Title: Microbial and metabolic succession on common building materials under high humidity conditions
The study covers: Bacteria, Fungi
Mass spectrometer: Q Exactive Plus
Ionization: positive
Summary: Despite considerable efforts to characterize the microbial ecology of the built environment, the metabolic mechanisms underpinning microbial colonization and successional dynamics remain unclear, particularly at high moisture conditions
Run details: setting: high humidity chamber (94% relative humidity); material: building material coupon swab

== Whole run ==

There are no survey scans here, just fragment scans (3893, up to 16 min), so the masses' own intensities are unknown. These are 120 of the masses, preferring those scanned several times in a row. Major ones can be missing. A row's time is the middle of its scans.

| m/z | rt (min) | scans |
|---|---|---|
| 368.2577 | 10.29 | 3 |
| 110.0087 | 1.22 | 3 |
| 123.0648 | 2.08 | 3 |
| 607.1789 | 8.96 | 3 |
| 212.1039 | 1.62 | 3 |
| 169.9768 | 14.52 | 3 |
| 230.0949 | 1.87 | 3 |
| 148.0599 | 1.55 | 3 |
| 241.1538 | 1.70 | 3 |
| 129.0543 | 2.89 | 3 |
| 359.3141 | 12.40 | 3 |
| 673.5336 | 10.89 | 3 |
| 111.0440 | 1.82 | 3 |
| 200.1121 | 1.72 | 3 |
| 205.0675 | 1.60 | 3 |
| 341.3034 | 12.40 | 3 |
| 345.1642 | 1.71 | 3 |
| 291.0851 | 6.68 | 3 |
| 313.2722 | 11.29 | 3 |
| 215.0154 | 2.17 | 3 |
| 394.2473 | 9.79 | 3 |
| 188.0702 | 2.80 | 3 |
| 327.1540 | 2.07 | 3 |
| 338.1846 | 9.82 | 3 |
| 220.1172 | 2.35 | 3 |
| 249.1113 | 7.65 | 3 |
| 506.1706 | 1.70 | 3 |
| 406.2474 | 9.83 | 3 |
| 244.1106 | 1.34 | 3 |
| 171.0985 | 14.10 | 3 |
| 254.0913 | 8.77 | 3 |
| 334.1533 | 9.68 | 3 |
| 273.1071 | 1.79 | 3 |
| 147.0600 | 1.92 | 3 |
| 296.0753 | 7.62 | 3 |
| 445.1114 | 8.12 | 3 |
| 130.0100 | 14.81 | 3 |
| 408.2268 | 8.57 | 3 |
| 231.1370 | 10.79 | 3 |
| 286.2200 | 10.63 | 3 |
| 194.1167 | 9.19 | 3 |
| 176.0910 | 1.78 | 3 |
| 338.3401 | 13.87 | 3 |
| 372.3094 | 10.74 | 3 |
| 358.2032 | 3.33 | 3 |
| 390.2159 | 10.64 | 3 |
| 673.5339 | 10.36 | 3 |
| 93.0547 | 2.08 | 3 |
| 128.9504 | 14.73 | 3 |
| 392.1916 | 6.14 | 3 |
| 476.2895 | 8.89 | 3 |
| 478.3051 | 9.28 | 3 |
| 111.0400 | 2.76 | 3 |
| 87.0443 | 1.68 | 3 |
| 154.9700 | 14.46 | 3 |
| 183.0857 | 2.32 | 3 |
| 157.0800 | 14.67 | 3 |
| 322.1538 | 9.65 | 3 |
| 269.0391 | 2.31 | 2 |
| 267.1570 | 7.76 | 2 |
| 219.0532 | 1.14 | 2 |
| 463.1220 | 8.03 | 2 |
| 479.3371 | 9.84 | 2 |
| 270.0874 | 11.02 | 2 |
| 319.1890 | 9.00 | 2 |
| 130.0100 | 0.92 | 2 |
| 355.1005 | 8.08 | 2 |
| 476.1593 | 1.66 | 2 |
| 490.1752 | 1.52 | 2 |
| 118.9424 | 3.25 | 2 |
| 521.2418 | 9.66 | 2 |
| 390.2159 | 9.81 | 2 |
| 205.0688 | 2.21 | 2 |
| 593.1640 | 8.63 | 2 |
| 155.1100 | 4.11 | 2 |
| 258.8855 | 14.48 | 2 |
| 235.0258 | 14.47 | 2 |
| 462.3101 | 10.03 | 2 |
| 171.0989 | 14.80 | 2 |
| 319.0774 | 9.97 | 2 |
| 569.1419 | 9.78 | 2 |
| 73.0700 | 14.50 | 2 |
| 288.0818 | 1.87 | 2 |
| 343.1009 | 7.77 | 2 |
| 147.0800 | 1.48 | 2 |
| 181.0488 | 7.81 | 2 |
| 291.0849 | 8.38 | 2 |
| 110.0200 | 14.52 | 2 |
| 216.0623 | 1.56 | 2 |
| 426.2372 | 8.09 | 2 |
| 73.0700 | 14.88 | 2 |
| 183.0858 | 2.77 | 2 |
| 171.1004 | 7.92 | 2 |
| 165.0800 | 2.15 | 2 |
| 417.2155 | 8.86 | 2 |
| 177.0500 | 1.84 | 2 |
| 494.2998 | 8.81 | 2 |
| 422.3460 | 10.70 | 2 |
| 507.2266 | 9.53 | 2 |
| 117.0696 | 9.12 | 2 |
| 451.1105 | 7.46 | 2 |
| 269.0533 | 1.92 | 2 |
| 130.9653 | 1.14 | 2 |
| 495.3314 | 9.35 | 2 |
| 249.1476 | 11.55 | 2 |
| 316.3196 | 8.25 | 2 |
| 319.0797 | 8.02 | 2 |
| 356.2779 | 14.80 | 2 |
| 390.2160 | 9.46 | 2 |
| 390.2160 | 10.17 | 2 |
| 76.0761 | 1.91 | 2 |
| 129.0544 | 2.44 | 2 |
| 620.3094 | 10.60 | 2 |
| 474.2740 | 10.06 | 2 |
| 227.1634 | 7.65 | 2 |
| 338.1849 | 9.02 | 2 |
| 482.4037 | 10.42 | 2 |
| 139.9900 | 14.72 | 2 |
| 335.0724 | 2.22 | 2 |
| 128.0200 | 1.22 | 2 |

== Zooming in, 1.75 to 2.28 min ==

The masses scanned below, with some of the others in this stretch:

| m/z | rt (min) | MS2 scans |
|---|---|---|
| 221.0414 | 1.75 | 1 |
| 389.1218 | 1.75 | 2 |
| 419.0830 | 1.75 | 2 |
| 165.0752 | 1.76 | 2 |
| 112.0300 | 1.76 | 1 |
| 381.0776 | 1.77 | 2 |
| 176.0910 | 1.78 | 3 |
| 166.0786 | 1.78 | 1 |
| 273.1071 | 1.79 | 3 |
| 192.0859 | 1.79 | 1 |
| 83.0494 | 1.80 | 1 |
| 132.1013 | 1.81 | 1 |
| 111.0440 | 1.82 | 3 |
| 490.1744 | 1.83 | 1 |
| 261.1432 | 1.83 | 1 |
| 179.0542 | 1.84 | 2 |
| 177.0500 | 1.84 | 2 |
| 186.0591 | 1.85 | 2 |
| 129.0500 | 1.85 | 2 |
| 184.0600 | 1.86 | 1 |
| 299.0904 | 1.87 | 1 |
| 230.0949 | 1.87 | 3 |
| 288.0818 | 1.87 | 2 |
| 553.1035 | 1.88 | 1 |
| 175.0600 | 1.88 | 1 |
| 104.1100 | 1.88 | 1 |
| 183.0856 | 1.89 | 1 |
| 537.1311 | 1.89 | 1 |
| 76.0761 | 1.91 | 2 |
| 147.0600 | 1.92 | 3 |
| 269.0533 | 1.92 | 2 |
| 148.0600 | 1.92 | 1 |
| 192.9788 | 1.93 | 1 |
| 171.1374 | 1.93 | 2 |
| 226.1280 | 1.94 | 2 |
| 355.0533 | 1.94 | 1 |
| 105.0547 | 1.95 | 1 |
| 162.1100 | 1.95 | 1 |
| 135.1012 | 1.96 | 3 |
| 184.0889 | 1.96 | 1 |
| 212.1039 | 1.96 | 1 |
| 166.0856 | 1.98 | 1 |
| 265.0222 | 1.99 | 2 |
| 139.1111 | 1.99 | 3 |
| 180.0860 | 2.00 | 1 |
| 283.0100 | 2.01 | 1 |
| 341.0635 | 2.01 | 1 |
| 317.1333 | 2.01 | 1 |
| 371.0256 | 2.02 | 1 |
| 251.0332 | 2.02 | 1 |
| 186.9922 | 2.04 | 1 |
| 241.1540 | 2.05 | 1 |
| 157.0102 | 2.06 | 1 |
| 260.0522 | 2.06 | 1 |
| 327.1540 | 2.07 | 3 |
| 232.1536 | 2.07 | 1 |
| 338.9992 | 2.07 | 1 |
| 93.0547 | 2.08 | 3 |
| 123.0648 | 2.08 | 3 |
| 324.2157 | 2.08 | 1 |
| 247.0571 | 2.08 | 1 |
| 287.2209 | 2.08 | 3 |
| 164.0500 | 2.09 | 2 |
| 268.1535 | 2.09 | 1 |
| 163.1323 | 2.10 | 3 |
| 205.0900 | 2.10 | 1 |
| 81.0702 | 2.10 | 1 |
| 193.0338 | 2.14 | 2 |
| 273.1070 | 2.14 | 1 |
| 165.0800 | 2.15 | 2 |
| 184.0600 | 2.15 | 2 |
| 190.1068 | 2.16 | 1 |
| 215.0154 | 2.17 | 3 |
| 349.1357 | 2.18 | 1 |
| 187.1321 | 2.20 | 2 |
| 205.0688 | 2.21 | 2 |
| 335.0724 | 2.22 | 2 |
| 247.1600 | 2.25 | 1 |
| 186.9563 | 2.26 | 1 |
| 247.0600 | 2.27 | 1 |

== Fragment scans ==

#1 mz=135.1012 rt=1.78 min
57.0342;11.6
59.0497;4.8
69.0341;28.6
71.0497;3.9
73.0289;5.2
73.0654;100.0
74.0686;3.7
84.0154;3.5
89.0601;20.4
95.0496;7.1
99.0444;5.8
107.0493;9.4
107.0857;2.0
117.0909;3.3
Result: [M+H]+ of C6H14O3, probably 2-(2-Ethoxyethoxy)ethanol, CCOCCOCCO. Confidence 0.77. Class: Organooxygen compounds.
Peaks:
  57.0342 C3H5O+
  59.0497 C3H7O+ (loss of C3H8O2)
  69.0341 C4H5O+
  73.0289 C3H5O2+
  73.0654 C4H9O+ from *CCOCC
  89.0601 C4H9O2+ (loss of C2H6O)
Possible structures for C6H14O3 [M+H]+ (probability):
  0.77 2-(2-Ethoxyethoxy)ethanol, CCOCCOCCO
  0.23 none of these

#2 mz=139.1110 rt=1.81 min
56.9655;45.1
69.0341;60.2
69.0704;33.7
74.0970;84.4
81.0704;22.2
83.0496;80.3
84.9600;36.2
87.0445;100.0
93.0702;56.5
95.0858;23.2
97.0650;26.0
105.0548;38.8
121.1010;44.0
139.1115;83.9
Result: The ion is C9H15O+. Confidence 1.00.
Peaks:
  69.0341 C4H5O+ (loss of C5H10)
  69.0704 C5H9+ (loss of C4H6O)
  81.0704 C6H9+ (loss of C3H6O)
  83.0496 C5H7O+ (loss of C4H8)
  93.0702 C7H9+ (loss of C2H6O)
  95.0858 C7H11+ (loss of C2H4O)
  97.0650 C6H9O+ (loss of C3H6)
  121.1010 C9H13+ (loss of H2O)
  139.1115 C9H15O+ (precursor)

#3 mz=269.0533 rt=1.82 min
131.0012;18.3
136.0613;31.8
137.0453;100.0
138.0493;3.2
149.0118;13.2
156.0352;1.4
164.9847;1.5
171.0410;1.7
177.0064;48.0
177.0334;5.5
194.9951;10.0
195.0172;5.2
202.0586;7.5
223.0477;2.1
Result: Reads as metal adduct ion. A better scan would help confirm this. Confidence 0.75.

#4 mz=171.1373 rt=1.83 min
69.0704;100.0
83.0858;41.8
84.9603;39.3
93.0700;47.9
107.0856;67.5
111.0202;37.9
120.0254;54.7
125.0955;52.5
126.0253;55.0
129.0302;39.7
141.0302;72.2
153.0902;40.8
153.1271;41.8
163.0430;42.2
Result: C10H19O2+; most likely C10H18O2 as [M+H]+. No structure assigned. Confidence 0.98.
Peaks:
  69.0704 C5H9+
  83.0858 C6H11+ (loss of C4H8O2)
  93.0700 C7H9+
  107.0856 C8H11+
  125.0955 C8H13O+ (loss of C2H6O)
  153.1271 C10H17O+ (loss of H2O)

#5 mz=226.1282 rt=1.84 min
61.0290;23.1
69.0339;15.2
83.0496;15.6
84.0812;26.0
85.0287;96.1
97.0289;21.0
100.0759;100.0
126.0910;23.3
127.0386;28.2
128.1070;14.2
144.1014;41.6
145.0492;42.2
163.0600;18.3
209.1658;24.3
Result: The ion is C8H20NO6+. Confidence 1.00. Class: Organooxygen compounds.
Peaks:
  61.0290 C2H5O2+
  69.0339 C4H5O+
  83.0496 C5H7O+
  85.0287 C4H5O2+
  97.0289 C5H5O2+
  127.0386 C6H7O3+
  145.0492 C6H9O4+
  163.0600 C6H11O5+

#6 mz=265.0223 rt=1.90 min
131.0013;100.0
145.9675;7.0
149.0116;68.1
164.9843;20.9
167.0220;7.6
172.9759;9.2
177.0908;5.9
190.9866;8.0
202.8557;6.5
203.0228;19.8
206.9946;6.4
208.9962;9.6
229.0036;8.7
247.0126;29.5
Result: Reads as metal adduct ion. Confidence 0.57.

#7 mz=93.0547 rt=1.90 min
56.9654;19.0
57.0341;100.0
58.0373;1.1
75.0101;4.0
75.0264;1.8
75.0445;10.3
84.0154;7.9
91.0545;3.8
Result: [M+H]+ of C3H8O3; best candidate, uncertain: Glycerol, OCC(O)CO. Confidence 0.58. Class: Organooxygen compounds. A better scan would help confirm this.
Peaks:
  57.0341 C3H5O+ (loss of 2 H2O)
  75.0445 C3H7O2+ (loss of H2O)
Possible structures for C3H8O3 [M+H]+ (probability):
  0.58 Glycerol, OCC(O)CO
  0.07 propane-1,1,2-triol, CC(O)C(O)O
  0.03 propane-1,2,2-triol, CC(O)(O)CO
  0.32 none of these

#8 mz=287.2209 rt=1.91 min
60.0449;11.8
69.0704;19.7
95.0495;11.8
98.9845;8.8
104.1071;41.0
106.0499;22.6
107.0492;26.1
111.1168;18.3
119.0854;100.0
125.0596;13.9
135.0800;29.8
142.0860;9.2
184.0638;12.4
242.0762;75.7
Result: C16H31O4+; most likely C16H30O4 as [M+H]+. No structure assigned. A better scan would help confirm this. Confidence 0.87.
Peaks:
  69.0704 C5H9+
  95.0495 C6H7O+
  107.0492 C7H7O+
  111.1168 C8H15+
  119.0854 C9H11+
  125.0596 C7H9O2+
  135.0800 C9H11O+
Possible structures for C16H30O4 [M+H]+ (probability):
  0.38 2,2,4-Trimethyl-1,3-pentadienol diisobutyrate, CC(C)C(=O)OCC(C)(C)C(OC(=O)C(C)C)C(C)C
  0.05 2,4,4-trimethylpentane-1,3-diyl bis(2-methylpropanoate), CC(C)C(=O)OCC(C)C(OC(=O)C(C)C)C(C)(C)C
  0.57 none of these

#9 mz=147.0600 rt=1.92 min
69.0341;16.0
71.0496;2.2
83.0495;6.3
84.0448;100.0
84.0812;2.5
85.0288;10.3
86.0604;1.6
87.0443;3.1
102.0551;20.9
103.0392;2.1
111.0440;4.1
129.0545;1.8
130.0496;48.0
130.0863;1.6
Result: Small ions: 84.0448 C4H6NO+, 83.0495 C5H7O+, 69.0341 C4H5O+. No formula scored well. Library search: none.

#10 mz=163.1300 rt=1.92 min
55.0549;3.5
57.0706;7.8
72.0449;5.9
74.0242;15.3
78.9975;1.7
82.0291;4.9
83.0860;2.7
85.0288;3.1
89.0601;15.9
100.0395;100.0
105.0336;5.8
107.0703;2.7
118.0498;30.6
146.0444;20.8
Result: Small ions: 89.0601 C4H9O2+. No formula scored well. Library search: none.

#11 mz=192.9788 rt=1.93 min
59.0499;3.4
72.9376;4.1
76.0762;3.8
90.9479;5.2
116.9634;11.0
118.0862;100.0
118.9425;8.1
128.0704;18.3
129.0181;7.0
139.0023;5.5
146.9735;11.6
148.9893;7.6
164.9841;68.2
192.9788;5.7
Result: Probably not a sample metabolite as such: iron adduct ion, FeC4H9O5+. Confidence 0.81.

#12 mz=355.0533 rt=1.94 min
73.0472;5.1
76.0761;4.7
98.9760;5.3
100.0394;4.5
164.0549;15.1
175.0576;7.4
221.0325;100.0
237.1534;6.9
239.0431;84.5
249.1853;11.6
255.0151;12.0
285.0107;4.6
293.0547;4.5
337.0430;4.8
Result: Tentative formulas, best first: C10H16N2O10P+, score 0.23. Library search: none.

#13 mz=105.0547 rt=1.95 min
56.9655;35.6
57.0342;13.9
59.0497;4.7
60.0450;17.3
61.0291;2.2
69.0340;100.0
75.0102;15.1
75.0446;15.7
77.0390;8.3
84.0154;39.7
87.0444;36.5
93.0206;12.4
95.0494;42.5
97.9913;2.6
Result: The ion is C4H9O3+. Another ion of the same compound would help confirm this. Confidence 0.93.
Peaks:
  57.0342 C3H5O+ (loss of CH4O2)
  59.0497 C3H7O+ (loss of CH2O2)
  69.0340 C4H5O+ (loss of 2 H2O)
  75.0446 C3H7O2+ (loss of CH2O)
  87.0444 C4H7O2+ (loss of H2O)

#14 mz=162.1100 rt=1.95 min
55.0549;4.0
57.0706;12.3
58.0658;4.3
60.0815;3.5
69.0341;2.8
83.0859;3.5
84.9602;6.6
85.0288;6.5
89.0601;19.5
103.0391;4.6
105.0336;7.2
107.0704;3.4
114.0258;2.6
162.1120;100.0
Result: The ion is C7H16NO3+. Confidence 0.92.
Peaks:
  55.0549 C4H7+
  57.0706 C4H9+
  58.0658 C3H8N+
  60.0815 C3H10N+
  69.0341 C4H5O+
  83.0859 C6H11+ (loss of CH5NO3)
  85.0288 C4H5O2+
  89.0601 C4H9O2+ (loss of C3H7NO)
  103.0391 C4H7O3+ (loss of C3H9N)
  107.0704 C4H11O3+ (loss of C3H5N)
  162.1120 C7H16NO3+ (precursor)

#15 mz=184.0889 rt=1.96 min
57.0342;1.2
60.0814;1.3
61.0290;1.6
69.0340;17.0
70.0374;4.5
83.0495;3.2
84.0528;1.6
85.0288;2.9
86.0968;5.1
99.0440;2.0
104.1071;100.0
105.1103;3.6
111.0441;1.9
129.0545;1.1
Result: The ion is C6H15O6+. The selected precursor is its M+1 isotope peak.

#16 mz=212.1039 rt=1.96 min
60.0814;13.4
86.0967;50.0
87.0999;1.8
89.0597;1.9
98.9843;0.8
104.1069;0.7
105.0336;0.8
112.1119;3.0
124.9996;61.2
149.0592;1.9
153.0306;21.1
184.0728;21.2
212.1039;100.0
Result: [M]+ of C7H19NO4P, probably 2-[ethoxy(hydroxy)phosphoryl]oxyethyl-trimethylazanium, CCOP(=O)(O)OCC[N+](C)(C)C. Confidence 0.79.
Peaks:
  60.0814 C3H10N+ protonated trimethylamine
  86.0967 C5H12N+
  112.1119 C7H14N+
  124.9996 C2H6O4P+ (loss of C5H13N)
  153.0306 C4H10O4P+ from *CCOP(=O)(O)OCC
  184.0728 C5H15NO4P+ phosphocholine head group
  212.1039 C7H19NO4P+ (precursor)
Possible structures for C7H19NO4P [M]+ (probability):
  0.79 2-[ethoxy(hydroxy)phosphoryl]oxyethyl-trimethylazanium, CCOP(=O)(O)OCC[N+](C)(C)C
  0.21 none of these

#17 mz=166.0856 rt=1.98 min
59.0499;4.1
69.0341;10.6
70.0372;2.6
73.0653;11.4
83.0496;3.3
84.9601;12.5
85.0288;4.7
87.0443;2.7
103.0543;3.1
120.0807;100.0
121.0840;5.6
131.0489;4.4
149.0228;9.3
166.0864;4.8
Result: [M+H]+ of C9H11NO2, probably Phenylalanine, NC(Cc1ccccc1)C(=O)O. Confidence 0.85.
Peaks:
  59.0499 C3H7O+
  69.0341 C4H5O+ (loss of C5H7NO)
  73.0653 C4H9O+ (loss of C5H3NO)
  85.0288 C4H5O2+ (loss of C5H7N)
  120.0807 C8H10N+ phenylalanine immonium
  131.0489 C9H7O+ (loss of H2O + NH3)
  166.0864 C9H12NO2+ (precursor)
Possible structures for C9H11NO2 [M+H]+ (probability):
  0.85 Phenylalanine, NC(Cc1ccccc1)C(=O)O
  0.15 none of these

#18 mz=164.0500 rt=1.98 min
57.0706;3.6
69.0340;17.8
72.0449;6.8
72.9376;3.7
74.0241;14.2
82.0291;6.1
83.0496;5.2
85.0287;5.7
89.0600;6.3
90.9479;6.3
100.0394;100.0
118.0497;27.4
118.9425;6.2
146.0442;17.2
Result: Small ions: 100.0394 C4H6NO2+, 89.0600 C4H9O2+, 85.0287 C4H5O2+, 74.0241 C2H4NO2+, 72.0449 C3H6NO+, 69.0340 C4H5O+. No formula scored well. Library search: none.

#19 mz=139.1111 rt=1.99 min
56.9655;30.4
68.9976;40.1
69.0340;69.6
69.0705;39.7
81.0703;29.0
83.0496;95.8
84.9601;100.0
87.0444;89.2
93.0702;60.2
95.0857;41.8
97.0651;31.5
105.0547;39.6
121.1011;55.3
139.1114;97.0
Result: The ion is C9H15O+. Confidence 1.00.
Peaks:
  69.0340 C4H5O+ (loss of C5H10)
  69.0705 C5H9+ (loss of C4H6O)
  81.0703 C6H9+ (loss of C3H6O)
  83.0496 C5H7O+ (loss of C4H8)
  93.0702 C7H9+ (loss of C2H6O)
  95.0857 C7H11+ (loss of C2H4O)
  97.0651 C6H9O+ (loss of C3H6)
  121.1011 C9H13+ (loss of H2O)
  139.1114 C9H15O+ (precursor)

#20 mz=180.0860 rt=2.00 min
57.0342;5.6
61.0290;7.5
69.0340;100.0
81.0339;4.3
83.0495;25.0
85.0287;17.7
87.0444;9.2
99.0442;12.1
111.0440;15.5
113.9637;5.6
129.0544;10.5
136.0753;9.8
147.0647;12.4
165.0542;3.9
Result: The ion is C6H14NO5+. Confidence 0.96.
Peaks:
  57.0342 C3H5O+
  61.0290 C2H5O2+
  69.0340 C4H5O+
  81.0339 C5H5O+
  83.0495 C5H7O+
  85.0287 C4H5O2+
  87.0444 C4H7O2+ (loss of C2H7NO3)
  99.0442 C5H7O2+

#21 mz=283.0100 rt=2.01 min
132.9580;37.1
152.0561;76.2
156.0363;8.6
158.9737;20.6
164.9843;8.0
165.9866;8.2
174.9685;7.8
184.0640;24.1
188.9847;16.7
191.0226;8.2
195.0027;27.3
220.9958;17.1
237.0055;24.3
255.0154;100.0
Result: Reads as inorganic or metal-containing ion. A better scan would help confirm this. Confidence 0.78.

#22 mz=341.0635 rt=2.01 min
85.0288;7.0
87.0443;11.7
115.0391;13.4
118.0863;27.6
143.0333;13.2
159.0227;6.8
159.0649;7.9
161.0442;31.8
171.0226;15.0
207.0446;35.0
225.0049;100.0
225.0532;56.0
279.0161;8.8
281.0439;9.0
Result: Small ions: 118.0863 C5H12NO2+, 115.0391 C5H7O3+, 87.0443 C4H7O2+, 85.0288 C4H5O2+. Tentative formulas, best first: C12H14N4O6P+, score 0.09. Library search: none.

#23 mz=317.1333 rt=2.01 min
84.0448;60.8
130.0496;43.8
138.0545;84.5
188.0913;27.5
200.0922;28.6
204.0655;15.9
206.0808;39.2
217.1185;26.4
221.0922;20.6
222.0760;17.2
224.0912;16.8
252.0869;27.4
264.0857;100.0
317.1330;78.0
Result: C13H21N2O7+; most likely C13H20N2O7 as [M+H]+. No structure assigned. Confidence 0.92. Class: Carboxylic acids and derivatives.
Peaks:
  84.0448 C4H6NO+
  130.0496 C5H8NO3+
  138.0545 C7H8NO2+
  188.0913 C8H14NO4+
  200.0922 C9H14NO4+
  204.0655 C11H10NO3+
  206.0808 C11H12NO3+
  217.1185 C9H17N2O4+
  221.0922 C11H13N2O3+
  222.0760 C11H12NO4+
  224.0912 C11H14NO4+ (loss of C2H7NO3)
  252.0869 C12H14NO5+
  264.0857 C13H14NO5+ (loss of 2 H2O + NH3)
  317.1330 C13H21N2O7+ (precursor)
Possible structures for C13H20N2O7 [M+H]+ (probability):
  0.21 COC1=C(NC(CCC(N)=O)C(=O)O)CC(O)(CO)CC1=O
  0.79 none of these

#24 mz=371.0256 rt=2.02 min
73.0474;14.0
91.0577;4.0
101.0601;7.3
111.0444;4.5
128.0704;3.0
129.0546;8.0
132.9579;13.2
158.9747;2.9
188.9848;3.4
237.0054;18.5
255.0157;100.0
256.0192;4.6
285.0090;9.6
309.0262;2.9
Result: Small ions: 129.0546 C6H9O3+, 101.0601 C5H9O2+. Tentative formulas, best first: C10H12N4NaO8S+, score 0.10. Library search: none.

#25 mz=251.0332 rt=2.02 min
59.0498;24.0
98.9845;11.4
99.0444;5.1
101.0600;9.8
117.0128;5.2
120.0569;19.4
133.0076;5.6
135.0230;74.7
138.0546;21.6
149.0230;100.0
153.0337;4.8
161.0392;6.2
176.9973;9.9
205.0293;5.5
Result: Small ions: 101.0600 C5H9O2+, 99.0444 C5H7O2+, 59.0498 C3H7O+. No formula scored well. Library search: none.

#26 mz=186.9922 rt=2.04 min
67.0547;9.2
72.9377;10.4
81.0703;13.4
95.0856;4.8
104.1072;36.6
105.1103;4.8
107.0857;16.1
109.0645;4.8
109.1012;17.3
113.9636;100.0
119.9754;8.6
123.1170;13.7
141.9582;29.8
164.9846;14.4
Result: Reads as inorganic or metal-containing ion. Confidence 0.80.

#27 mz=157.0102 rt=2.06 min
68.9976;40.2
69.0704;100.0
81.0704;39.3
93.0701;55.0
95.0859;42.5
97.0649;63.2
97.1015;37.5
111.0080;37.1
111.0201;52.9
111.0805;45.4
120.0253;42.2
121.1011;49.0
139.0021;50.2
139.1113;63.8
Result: No formula scored well. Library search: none.

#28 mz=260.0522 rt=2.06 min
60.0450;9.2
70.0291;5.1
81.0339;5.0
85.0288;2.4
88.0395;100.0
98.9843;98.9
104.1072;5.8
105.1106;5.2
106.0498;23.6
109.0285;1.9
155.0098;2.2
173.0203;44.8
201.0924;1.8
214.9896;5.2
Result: [M+H]+ of C6H14NO8P, probably glycero-3-phosphoserine, NC(COP(=O)(O)OCC(O)CO)C(=O)O. Confidence 0.74. Class: Glycerophospholipids.
Peaks:
  60.0450 C2H6NO+
  70.0291 C3H4NO+
  81.0339 C5H5O+
  88.0395 C3H6NO2+
  98.9843 H4O4P+
  104.1072 C5H14NO+
  106.0498 C3H8NO3+
  173.0203 C3H10O6P+ (loss of C3H5NO2)
Possible structures for C6H14NO8P [M+H]+ (probability):
  0.74 glycero-3-phosphoserine, NC(COP(=O)(O)OCC(O)CO)C(=O)O
  0.05 NC(COP(=O)(O)OC(CO)CO)C(=O)O
  0.21 none of these

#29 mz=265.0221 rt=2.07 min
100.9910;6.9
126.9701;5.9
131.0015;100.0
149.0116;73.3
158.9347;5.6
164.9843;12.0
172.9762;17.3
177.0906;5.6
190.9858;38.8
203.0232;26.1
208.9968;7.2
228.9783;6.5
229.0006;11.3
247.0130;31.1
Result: Reads as metal adduct ion. Confidence 0.57.

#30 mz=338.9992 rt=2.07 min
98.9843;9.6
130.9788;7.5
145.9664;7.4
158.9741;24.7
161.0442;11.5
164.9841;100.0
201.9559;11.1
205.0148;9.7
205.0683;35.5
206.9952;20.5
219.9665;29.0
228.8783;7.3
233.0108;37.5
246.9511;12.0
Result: Probably not a sample metabolite as such: iron adduct ion, FeC9H15O10+. A better scan would help confirm this. Confidence 0.82.

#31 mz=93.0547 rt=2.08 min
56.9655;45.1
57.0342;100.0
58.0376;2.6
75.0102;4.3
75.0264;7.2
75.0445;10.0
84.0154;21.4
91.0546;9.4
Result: Ion formula probably C3H9O3+. The call may need more than this one scan. Confidence 0.54.
Peaks:
  57.0342 C3H5O+ (loss of 2 H2O)
  75.0445 C3H7O2+ (loss of H2O)
Possible structures for C3H8O3 [M+H]+ (probability):
  0.19 Glycerol, OCC(O)CO
  0.04 propane-1,1,2-triol, CC(O)C(O)O
  0.77 none of these

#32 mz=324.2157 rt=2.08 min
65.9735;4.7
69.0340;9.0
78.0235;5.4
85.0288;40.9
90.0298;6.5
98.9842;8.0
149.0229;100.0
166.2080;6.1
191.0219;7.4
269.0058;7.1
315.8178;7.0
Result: The ion is C18H30NO4+. Confidence 0.95. Class: Benzene and substituted derivatives. A better scan would help confirm this.
Peaks:
  69.0340 C4H5O+
  85.0288 C4H5O2+
  149.0229 C8H5O3+

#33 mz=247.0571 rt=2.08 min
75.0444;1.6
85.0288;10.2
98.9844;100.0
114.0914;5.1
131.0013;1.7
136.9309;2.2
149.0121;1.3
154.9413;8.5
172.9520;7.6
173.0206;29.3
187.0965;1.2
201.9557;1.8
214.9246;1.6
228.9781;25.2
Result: Ion formula probably C8H16KO6+. Another ion of the same compound would help confirm this. Confidence 0.68.
Peaks:
  85.0288 C4H5O2+
  98.9844 C2H4KO2+
  173.0206 C5H10KO4+ (loss of C3H6O2)

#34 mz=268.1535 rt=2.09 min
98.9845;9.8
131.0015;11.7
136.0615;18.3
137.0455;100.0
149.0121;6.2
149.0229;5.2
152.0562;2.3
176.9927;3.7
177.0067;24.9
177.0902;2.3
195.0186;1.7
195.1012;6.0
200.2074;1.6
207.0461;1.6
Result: Ion formula probably C14H22NO4+. A better scan would help confirm this. Some main peaks are unassigned, so the spectrum may be mixed.

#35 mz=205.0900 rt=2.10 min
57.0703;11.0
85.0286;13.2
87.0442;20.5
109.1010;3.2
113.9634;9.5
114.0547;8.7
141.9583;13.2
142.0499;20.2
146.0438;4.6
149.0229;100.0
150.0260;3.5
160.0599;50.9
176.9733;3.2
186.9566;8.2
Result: Small ions: 87.0442 C4H7O2+, 85.0286 C4H5O2+, 57.0703 C4H9+. No formula scored well. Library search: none.

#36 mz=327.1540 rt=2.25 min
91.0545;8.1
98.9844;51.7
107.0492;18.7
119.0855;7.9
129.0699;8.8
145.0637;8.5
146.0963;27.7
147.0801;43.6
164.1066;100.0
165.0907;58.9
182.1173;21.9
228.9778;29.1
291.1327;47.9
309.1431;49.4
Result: [M+H]+ of C15H22N2O6, probably CC(NC(=O)C(N)CC(O)C(=O)O)C(O)C12CC1CC=CC2=O. Confidence 0.88. Class: Carboxylic acids and derivatives.
Peaks:
  91.0545 C7H7+
  107.0492 C7H7O+ from *C12CC1CC=CC2=O
  119.0855 C9H11+
  129.0699 C10H9+
  145.0637 C10H9O+
  146.0963 C10H12N+
  147.0801 C10H11O+
  164.1066 C10H14NO+
  165.0907 C10H13O2+ from *C(C)C(O)C12CC1CC=CC2=O
  182.1173 C10H16NO2+ from *NC(C)C(O)C12CC1CC=CC2=O
  291.1327 C15H19N2O4+ (loss of 2 H2O)
  309.1431 C15H21N2O5+ (loss of H2O)
Possible structures for C15H22N2O6 [M+H]+ (probability):
  0.88 CC(NC(=O)C(N)CC(O)C(=O)O)C(O)C12CC1CC=CC2=O
  0.04 CC(NC(=O)C(O)CC(N)C(=O)O)C(=O)C1C2CCCC(=O)C21
  0.08 none of these

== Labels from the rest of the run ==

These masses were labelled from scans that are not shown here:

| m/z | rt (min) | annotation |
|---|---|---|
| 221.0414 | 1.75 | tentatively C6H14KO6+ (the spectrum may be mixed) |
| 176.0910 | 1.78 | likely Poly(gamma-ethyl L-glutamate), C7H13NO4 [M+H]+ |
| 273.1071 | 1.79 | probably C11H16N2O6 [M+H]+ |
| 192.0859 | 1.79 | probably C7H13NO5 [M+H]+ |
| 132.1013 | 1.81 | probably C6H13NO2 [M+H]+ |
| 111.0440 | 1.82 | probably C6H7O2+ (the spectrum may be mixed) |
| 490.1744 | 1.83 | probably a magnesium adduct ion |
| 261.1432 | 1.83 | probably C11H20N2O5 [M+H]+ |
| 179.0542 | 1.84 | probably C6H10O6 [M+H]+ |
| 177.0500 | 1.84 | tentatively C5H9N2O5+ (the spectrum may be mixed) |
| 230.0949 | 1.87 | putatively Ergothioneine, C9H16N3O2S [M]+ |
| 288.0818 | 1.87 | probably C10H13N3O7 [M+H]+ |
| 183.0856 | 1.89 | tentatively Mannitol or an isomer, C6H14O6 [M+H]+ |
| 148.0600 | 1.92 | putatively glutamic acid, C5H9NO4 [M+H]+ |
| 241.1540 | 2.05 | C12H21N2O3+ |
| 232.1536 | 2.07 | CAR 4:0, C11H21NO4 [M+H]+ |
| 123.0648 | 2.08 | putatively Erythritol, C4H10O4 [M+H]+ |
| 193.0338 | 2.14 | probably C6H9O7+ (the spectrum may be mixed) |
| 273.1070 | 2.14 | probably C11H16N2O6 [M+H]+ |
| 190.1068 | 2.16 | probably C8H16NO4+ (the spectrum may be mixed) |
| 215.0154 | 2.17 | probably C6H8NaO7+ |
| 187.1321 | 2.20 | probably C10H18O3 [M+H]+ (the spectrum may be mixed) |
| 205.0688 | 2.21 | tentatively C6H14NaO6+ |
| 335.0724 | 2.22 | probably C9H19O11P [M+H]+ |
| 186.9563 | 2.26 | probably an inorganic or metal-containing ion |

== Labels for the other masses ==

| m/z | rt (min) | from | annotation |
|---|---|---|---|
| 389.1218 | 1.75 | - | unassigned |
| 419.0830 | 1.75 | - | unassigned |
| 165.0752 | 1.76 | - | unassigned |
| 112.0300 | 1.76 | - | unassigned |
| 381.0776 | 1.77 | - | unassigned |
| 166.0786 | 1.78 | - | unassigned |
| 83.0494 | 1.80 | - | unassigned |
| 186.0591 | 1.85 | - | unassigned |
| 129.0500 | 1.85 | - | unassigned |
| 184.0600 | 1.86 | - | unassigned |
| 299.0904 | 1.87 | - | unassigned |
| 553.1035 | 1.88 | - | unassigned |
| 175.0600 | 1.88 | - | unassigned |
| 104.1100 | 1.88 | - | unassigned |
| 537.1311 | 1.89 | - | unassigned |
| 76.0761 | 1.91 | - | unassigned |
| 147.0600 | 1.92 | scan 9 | unassigned |
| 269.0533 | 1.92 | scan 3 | probably a metal adduct ion |
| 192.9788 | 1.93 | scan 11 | probably an iron adduct ion |
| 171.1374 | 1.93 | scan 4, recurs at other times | probably C10H18O2 [M+H]+ (perhaps background, or a peak's tail) |
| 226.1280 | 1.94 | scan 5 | C8H20NO6+ |
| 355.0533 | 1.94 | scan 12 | unassigned |
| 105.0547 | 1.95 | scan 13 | probably C4H9O3+ |
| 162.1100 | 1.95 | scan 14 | C7H16NO3+ |
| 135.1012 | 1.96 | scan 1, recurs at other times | likely 2-(2-Ethoxyethoxy)ethanol, C6H14O3 [M+H]+, usually a lab contaminant (perhaps background, or a peak's tail) |
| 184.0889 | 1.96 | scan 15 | perhaps an isotope peak of C6H15O6+ |
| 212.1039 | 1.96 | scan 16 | likely 2-[ethoxy(hydroxy)phosphoryl]oxyethyl-trimethylazanium, C7H19NO4P [M]+ |
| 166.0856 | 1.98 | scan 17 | likely Phenylalanine, C9H11NO2 [M+H]+ |
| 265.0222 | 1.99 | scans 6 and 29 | probably a metal adduct ion |
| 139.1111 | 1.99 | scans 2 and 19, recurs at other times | C9H15O+ (perhaps background, or a peak's tail) |
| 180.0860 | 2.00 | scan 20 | C6H14NO5+ |
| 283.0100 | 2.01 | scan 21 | probably an inorganic or metal-containing ion |
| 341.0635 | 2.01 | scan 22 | unassigned |
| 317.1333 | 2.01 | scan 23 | probably C13H20N2O7 [M+H]+ |
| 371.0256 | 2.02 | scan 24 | unassigned |
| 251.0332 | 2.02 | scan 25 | unassigned |
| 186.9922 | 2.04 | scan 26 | probably an inorganic or metal-containing ion |
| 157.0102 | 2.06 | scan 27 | unassigned |
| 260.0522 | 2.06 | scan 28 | likely glycero-3-phosphoserine, C6H14NO8P [M+H]+ |
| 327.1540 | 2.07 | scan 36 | likely CC(NC(=O)C(N)CC(O)C(=O)O)C(O)C12CC1CC=CC2=O, C15H22N2O6 [M+H]+ |
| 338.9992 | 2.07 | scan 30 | probably an iron adduct ion |
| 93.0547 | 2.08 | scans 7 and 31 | tentatively Glycerol, C3H8O3 [M+H]+ |
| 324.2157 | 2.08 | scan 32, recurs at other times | probably C18H30NO4+ (perhaps background, or a peak's tail) |
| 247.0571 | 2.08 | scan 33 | tentatively C8H16KO6+ |
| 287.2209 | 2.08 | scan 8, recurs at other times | probably C16H30O4 [M+H]+ (perhaps background, or a peak's tail) |
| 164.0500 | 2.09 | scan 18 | unassigned |
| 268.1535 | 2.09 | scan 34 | tentatively C14H22NO4+ (the spectrum may be mixed) |
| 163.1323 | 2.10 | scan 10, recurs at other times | unassigned (perhaps background, or a peak's tail) |
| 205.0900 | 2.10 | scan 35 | unassigned |
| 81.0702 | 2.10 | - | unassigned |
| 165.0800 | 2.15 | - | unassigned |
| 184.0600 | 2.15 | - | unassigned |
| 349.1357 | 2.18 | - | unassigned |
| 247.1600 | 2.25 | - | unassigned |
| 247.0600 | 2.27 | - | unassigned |